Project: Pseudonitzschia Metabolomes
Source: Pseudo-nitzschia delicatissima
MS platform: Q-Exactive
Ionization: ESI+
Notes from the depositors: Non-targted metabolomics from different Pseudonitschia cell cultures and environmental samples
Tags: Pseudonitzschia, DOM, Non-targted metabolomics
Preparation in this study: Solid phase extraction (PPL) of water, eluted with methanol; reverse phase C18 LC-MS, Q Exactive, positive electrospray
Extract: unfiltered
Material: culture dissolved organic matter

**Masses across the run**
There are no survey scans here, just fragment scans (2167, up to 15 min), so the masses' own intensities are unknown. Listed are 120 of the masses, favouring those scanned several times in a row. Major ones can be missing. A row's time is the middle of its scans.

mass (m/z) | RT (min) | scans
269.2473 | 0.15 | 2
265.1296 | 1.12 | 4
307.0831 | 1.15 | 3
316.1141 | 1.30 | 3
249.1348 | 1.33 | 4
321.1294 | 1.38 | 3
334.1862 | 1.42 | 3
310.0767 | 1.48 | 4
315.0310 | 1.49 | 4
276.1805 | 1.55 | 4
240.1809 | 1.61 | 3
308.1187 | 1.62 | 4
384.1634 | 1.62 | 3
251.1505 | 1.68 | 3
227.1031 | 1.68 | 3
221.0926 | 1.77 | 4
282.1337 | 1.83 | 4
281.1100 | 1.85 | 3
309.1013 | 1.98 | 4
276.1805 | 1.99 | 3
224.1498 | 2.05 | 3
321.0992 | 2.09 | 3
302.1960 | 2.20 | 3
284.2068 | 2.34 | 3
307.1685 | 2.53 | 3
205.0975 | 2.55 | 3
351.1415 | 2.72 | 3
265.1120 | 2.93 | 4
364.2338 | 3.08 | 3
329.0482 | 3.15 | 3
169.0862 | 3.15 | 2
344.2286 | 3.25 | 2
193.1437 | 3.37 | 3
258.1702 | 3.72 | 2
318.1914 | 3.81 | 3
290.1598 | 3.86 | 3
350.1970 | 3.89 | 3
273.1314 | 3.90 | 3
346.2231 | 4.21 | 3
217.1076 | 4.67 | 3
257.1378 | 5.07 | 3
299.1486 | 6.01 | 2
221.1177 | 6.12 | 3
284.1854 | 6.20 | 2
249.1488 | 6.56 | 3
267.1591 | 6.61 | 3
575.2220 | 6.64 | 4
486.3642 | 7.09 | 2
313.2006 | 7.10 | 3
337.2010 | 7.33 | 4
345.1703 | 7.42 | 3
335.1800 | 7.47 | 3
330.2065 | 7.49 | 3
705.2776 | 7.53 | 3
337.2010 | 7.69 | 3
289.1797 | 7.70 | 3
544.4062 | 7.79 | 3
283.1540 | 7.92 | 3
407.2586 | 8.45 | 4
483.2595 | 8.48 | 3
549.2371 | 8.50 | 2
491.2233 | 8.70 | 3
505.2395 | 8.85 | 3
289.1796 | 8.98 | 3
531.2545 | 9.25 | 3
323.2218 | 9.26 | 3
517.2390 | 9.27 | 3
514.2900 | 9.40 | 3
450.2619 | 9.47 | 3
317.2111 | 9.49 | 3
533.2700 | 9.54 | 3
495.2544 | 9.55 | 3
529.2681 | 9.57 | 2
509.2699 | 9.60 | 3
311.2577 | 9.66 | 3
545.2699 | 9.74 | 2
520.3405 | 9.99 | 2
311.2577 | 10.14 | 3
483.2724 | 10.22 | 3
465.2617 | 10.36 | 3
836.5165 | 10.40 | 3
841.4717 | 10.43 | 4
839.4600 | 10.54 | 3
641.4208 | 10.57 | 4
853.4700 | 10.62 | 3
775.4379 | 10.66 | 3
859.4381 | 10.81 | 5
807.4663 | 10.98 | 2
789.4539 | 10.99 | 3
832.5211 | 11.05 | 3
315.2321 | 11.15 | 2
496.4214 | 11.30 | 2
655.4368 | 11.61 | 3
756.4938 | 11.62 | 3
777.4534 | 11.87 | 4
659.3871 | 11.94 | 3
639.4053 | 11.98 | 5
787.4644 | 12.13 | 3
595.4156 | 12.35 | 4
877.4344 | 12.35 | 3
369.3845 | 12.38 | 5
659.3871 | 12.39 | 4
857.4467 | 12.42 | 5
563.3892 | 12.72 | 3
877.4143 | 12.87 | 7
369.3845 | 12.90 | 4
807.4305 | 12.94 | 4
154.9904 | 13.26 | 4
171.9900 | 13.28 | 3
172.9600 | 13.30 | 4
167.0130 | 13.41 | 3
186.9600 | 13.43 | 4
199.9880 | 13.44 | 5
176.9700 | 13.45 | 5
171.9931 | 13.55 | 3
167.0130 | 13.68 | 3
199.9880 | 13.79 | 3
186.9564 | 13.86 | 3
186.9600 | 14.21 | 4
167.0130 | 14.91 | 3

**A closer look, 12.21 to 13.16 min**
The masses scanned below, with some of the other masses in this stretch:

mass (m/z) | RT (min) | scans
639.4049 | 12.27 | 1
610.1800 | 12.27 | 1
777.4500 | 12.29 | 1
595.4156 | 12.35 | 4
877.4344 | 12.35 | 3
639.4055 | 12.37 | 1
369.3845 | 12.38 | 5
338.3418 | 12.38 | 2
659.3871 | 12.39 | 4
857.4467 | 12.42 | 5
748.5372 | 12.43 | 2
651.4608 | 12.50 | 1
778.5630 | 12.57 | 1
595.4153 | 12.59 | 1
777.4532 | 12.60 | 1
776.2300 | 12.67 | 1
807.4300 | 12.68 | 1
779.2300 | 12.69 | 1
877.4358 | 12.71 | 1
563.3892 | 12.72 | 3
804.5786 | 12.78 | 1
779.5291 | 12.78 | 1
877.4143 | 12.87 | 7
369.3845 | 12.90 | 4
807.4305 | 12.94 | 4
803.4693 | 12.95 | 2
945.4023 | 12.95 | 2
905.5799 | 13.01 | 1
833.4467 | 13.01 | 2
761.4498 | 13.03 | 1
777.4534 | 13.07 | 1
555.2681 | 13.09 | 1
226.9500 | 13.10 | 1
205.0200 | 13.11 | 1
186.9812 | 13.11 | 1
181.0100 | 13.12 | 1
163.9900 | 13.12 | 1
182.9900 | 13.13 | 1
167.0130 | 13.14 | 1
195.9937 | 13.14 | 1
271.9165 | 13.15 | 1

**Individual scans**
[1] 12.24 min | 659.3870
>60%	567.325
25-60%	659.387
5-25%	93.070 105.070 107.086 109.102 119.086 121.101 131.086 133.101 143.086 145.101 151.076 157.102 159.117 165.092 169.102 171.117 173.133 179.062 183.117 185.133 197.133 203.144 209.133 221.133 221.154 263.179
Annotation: By mass alone: 173.133 C13H17+, 171.117 C13H15+, 169.102 C13H13+, 165.092 C10H13O2+, 159.117 C12H15+, 157.102 C12H13+, 145.101 C11H13+, 143.086 C11H11+, 133.101 C10H13+, 131.086 C10H11+, 121.101 C9H13+, 119.086 C9H11+, 109.102 C8H13+, 107.086 C8H11+, 105.070 C8H9+, 93.070 C7H9+. Candidate ion formulas, none certain: C41H56O5P+, score 0.18; C31H55N4O11+, score 0.15. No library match.

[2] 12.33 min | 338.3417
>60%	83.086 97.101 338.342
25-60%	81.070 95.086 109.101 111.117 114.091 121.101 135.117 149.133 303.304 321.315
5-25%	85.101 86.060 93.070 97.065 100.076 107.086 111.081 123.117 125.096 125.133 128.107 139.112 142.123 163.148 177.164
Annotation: Ion C22H44NO+, likely [M+H]+ of C22H43NO; structure open. (p = 0.98). Likely class: Fatty Acyls.
Assigned peaks:
- 338.342: C22H44NO+ precursor
- 321.315: C22H41O+ (loss of NH3)
- 303.304: C22H39+ (loss of H2O + NH3)
- 177.164: C13H21+
- 163.148: C12H19+
- 149.133: C11H17+
- 142.123: C8H16NO+
- 139.112: C9H15O+
- 135.117: C10H15+
- 128.107: C7H14NO+
- 125.133: C9H17+
- 125.096: C8H13O+
- 123.117: C9H15+
- 121.101: C9H13+
- 114.091: C6H12NO+
- 111.117: C8H15+
- 111.081: C7H11O+
- 109.101: C8H13+
- 107.086: C8H11+
- 100.076: C5H10NO+
- 97.101: C7H13+
- 97.065: C6H9O+
- 95.086: C7H11+
- 93.070: C7H9+
- 86.060: C4H8NO+
- 85.101: C6H13+
- 83.086: C6H11+
- 81.070: C6H9+

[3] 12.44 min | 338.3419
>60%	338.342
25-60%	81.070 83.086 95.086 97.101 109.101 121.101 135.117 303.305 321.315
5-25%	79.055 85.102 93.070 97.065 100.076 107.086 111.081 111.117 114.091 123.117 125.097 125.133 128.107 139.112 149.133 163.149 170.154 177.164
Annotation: Ion C22H44NO+, likely [M+H]+ of C22H43NO; structure open. (p = 0.96). Likely class: Fatty Acyls.
Assigned peaks:
- 338.342: C22H44NO+ precursor
- 321.315: C22H41O+ (loss of NH3)
- 303.305: C22H39+ (loss of H2O + NH3)
- 177.164: C13H21+
- 170.154: C10H20NO+
- 163.149: C12H19+
- 149.133: C11H17+
- 139.112: C9H15O+
- 135.117: C10H15+
- 128.107: C7H14NO+
- 125.133: C9H17+
- 125.097: C8H13O+
- 123.117: C9H15+
- 121.101: C9H13+
- 114.091: C6H12NO+
- 111.117: C8H15+
- 111.081: C7H11O+
- 109.101: C8H13+
- 107.086: C8H11+
- 100.076: C5H10NO+
- 97.101: C7H13+
- 97.065: C6H9O+
- 95.086: C7H11+
- 93.070: C7H9+
- 85.102: C6H13+
- 83.086: C6H11+
- 81.070: C6H9+
- 79.055: C6H7+

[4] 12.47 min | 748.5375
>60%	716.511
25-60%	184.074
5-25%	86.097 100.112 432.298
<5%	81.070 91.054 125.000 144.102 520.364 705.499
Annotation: Mass differences fit CH4O to 716.511. Candidate ion formulas, none certain: C43H74NO9+, score 0.86. Top candidate: [M+H]+ of C43H73NO9. Under C43H74NO9+: peaks explained: 716.511 C42H70NO8+, 432.298 C22H42NO7+, 100.112 C6H14N+, 86.097 C5H12N+. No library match.

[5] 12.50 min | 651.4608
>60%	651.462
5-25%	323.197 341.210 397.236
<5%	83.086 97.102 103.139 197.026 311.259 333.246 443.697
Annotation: By mass alone: 97.102 C7H13+, 83.086 C6H11+. No formula scored well. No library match.

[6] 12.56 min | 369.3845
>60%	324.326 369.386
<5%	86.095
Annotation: Likely Stearamidopropyl dimethylamine, CCCCCCCCCCCCCCCCCC(=O)NCCCN(C)C or a close isomer (C23H48N2O, [M+H]+). (p = 0.74). Likely class: Fatty Acyls.
Assigned peaks:
- 369.386: C23H49N2O+ precursor
- 324.326: C21H42NO+ (loss of C2H7N)

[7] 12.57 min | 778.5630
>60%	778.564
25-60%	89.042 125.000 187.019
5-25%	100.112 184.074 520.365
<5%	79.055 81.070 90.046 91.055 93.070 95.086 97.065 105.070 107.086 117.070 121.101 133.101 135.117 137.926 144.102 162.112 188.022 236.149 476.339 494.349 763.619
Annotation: DGTS 38:9, C48H75NO7, [M+H]+; DGTS or DGTA betaine lipid by its class-specific fragments.
Assigned peaks:
- 778.564: C48H76NO7+ precursor
- 520.365: C30H50NO6+
- 494.349: C28H48NO6+
- 236.149: C10H22NO5+
- 144.102: C7H14NO2+
- 117.070: C9H9+
- 105.070: C8H9+
- 100.112: C6H14N+
- 95.086: C7H11+
- 93.070: C7H9+
- 91.055: C7H7+
- 79.055: C6H7+

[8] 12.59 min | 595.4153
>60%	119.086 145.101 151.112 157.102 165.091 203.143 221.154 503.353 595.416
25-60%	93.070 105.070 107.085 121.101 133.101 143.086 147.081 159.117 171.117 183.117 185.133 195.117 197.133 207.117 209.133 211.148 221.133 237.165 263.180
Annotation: Candidate ion formulas, none certain: C41H55O3+, score 0.83. Top candidate: [M+H]+ of C41H54O3. Under C41H55O3+: assigned ions: 503.353 C34H47O3+, 263.180 C20H23+, 237.165 C18H21+, 221.154 C14H21O2+, 221.133 C17H17+, 211.148 C16H19+, 209.133 C16H17+, 207.117 C16H15+, 203.143 C14H19O+, 197.133 C15H17+, 195.117 C15H15+, 185.133 C14H17+, 183.117 C14H15+, 171.117 C13H15+, 165.091 C10H13O2+, 159.117 C12H15+, 157.102 C12H13+, 151.112 C10H15O+, 147.081 C10H11O+, 145.101 C11H13+, 143.086 C11H11+, 133.101 C10H13+, 121.101 C9H13+, 119.086 C9H11+, 107.085 C8H11+, 105.070 C8H9+, 93.070 C7H9+. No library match. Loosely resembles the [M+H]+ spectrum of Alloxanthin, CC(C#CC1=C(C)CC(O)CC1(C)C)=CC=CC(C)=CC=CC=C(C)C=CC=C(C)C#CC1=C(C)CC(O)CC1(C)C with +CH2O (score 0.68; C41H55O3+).

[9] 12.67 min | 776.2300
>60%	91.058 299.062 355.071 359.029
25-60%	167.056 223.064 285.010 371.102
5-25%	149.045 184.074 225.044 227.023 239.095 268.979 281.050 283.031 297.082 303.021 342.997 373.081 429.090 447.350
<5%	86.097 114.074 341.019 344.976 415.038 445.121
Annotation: Likely siloxane background ion. (p = 0.95)

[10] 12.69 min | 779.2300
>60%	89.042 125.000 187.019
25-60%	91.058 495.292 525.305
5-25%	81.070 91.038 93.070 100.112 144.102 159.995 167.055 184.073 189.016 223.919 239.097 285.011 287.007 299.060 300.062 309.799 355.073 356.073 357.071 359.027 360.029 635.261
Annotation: By mass alone: 144.102 C7H14NO2+, 100.112 C6H14N+, 93.070 C7H9+, 81.070 C6H9+. No formula scored well. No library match.

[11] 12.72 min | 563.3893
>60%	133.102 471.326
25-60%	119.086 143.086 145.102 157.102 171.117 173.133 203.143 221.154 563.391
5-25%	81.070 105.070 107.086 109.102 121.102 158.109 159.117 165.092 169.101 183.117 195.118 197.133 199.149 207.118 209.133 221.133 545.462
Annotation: Ion C40H51O2+, likely [M+H]+ of C40H50O2; structure open. (p = 0.79). Likely class: Prenol lipids.
Assigned peaks:
- 563.391: C40H51O2+ precursor
- 471.326: C33H43O2+ (loss of C7H8)
- 221.154: C14H21O2+
- 221.133: C17H17+
- 209.133: C16H17+
- 207.118: C16H15+
- 203.143: C14H19O+
- 199.149: C15H19+
- 197.133: C15H17+
- 195.118: C15H15+
- 183.117: C14H15+
- 173.133: C13H17+
- 171.117: C13H15+
- 169.101: C13H13+
- 165.092: C10H13O2+
- 159.117: C12H15+
- 157.102: C12H13+
- 145.102: C11H13+
- 143.086: C11H11+
- 133.102: C10H13+
- 121.102: C9H13+
- 119.086: C9H11+
- 109.102: C8H13+
- 107.086: C8H11+
- 105.070: C8H9+
- 81.070: C6H9+

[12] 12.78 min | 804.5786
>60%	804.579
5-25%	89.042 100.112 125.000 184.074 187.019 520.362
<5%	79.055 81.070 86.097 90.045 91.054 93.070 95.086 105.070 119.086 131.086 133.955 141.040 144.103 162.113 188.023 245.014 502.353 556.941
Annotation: By mass alone: 162.113 C7H16NO3+, 131.086 C10H11+, 119.086 C9H11+, 105.070 C8H9+, 100.112 C6H14N+, 95.086 C7H11+, 93.070 C7H9+, 91.054 C7H7+, 86.097 C5H12N+, 81.070 C6H9+, 79.055 C6H7+. Possible markers: 91.054 (benzyl or tropylium). No formula scored well. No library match.

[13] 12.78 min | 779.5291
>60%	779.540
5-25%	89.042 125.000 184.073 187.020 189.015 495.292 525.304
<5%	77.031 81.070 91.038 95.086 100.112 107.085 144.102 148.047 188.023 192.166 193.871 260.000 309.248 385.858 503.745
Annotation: By mass alone: 144.102 C7H14NO2+, 107.085 C8H11+, 100.112 C6H14N+, 95.086 C7H11+, 81.070 C6H9+. No formula scored well. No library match.

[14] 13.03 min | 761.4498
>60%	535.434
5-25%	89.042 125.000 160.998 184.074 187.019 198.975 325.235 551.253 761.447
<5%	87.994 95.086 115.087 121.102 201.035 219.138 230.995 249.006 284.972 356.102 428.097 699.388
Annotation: Probably SQDG 28:0, C37H70O12S, as [M+Na]+. (p = 0.74).
Assigned peaks:
- 761.447: C37H70NaO12S+ precursor
- 535.434: C31H60NaO5+
- 325.235: C17H34NaO4+
- 89.042: C4H9S+

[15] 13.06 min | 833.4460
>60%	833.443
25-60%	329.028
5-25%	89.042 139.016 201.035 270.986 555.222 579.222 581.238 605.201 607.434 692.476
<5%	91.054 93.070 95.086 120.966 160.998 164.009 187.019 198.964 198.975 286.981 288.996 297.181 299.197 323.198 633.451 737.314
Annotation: By mass alone: 95.086 C7H11+, 93.070 C7H9+, 91.054 C7H7+. No formula scored well. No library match.

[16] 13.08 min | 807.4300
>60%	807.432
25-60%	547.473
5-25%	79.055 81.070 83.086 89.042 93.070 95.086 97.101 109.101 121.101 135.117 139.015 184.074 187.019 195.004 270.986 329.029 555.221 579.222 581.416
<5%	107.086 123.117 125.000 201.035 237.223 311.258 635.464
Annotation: By mass alone: 135.117 C10H15+, 123.117 C9H15+, 121.101 C9H13+, 109.101 C8H13+, 107.086 C8H11+, 97.101 C7H13+, 95.086 C7H11+, 93.070 C7H9+, 83.086 C6H11+, 81.070 C6H9+, 79.055 C6H7+. No formula scored well. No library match.

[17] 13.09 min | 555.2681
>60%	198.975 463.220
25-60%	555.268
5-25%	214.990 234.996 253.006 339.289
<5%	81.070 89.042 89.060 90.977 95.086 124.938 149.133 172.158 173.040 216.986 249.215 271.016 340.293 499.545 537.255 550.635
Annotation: Level 4: C25H48O7P2S | [M+H]+.
Assigned peaks:
- 555.268: C25H49O7P2S+ precursor
- 463.220: C22H41O4P2S+ (loss of C3H8O3)
- 339.289: C21H39O3+
- 234.996: C4H13O5P2S+
- 216.986: C4H11O4P2S+
- 198.975: C4H9O3P2S+

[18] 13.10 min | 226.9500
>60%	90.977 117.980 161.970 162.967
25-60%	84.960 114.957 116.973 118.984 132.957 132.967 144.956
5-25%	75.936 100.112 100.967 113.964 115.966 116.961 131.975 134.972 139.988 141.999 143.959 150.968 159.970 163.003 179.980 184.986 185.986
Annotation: Likely salt cluster ion. (p = 0.80)

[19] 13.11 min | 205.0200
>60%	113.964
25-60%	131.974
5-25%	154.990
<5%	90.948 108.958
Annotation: Likely inorganic or metal-containing ion. (p = 0.80)

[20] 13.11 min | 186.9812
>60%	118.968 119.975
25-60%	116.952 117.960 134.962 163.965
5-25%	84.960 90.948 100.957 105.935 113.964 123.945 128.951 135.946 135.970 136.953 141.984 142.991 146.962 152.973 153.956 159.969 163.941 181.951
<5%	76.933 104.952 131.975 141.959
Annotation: Likely inorganic or metal-containing ion. (p = 0.80)

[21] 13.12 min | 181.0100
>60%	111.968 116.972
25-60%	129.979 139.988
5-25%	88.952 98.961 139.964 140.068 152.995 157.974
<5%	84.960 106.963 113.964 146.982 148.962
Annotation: Likely inorganic or metal-containing ion. (p = 0.80)

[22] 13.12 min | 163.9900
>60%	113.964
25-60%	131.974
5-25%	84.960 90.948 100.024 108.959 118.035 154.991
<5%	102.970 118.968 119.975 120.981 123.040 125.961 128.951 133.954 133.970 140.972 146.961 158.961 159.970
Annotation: Likely inorganic or metal-containing ion. (p = 0.80)

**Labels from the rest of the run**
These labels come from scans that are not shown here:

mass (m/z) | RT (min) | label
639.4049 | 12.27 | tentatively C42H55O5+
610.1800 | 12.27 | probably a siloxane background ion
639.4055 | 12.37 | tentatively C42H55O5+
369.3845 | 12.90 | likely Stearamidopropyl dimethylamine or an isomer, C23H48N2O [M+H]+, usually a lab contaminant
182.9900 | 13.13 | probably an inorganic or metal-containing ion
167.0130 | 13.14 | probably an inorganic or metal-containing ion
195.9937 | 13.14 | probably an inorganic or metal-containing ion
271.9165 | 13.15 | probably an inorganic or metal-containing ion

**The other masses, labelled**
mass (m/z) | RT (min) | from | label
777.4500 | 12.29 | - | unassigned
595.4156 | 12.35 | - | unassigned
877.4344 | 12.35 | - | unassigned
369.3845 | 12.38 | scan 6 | likely Stearamidopropyl dimethylamine or an isomer, C23H48N2O [M+H]+, usually a lab contaminant
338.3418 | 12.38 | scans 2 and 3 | probably C22H43NO [M+H]+
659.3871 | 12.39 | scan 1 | unassigned
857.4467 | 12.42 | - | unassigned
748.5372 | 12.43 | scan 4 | unassigned
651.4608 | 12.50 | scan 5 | unassigned
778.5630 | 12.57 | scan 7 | DGTS 38:9, C48H75NO7 [M+H]+
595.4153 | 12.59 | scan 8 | unassigned
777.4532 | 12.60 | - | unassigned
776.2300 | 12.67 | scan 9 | probably a siloxane background ion
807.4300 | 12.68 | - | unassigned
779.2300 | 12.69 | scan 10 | unassigned
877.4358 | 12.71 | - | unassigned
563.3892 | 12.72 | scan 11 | probably C40H50O2 [M+H]+
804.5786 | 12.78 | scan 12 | unassigned
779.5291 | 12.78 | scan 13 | unassigned
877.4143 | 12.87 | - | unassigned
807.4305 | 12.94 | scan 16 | unassigned
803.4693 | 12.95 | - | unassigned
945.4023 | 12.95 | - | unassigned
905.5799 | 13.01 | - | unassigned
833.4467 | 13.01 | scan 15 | unassigned
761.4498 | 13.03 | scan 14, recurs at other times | likely SQDG 28:0, C37H70O12S [M+Na]+ (perhaps background, or a peak's tail)
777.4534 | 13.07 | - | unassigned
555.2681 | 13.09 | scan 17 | probably C25H48O7P2S [M+H]+
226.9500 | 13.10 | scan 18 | probably a salt cluster ion
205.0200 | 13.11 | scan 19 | probably an inorganic or metal-containing ion
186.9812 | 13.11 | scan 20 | probably an inorganic or metal-containing ion
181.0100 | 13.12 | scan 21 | probably an inorganic or metal-containing ion
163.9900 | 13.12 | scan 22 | probably an inorganic or metal-containing ion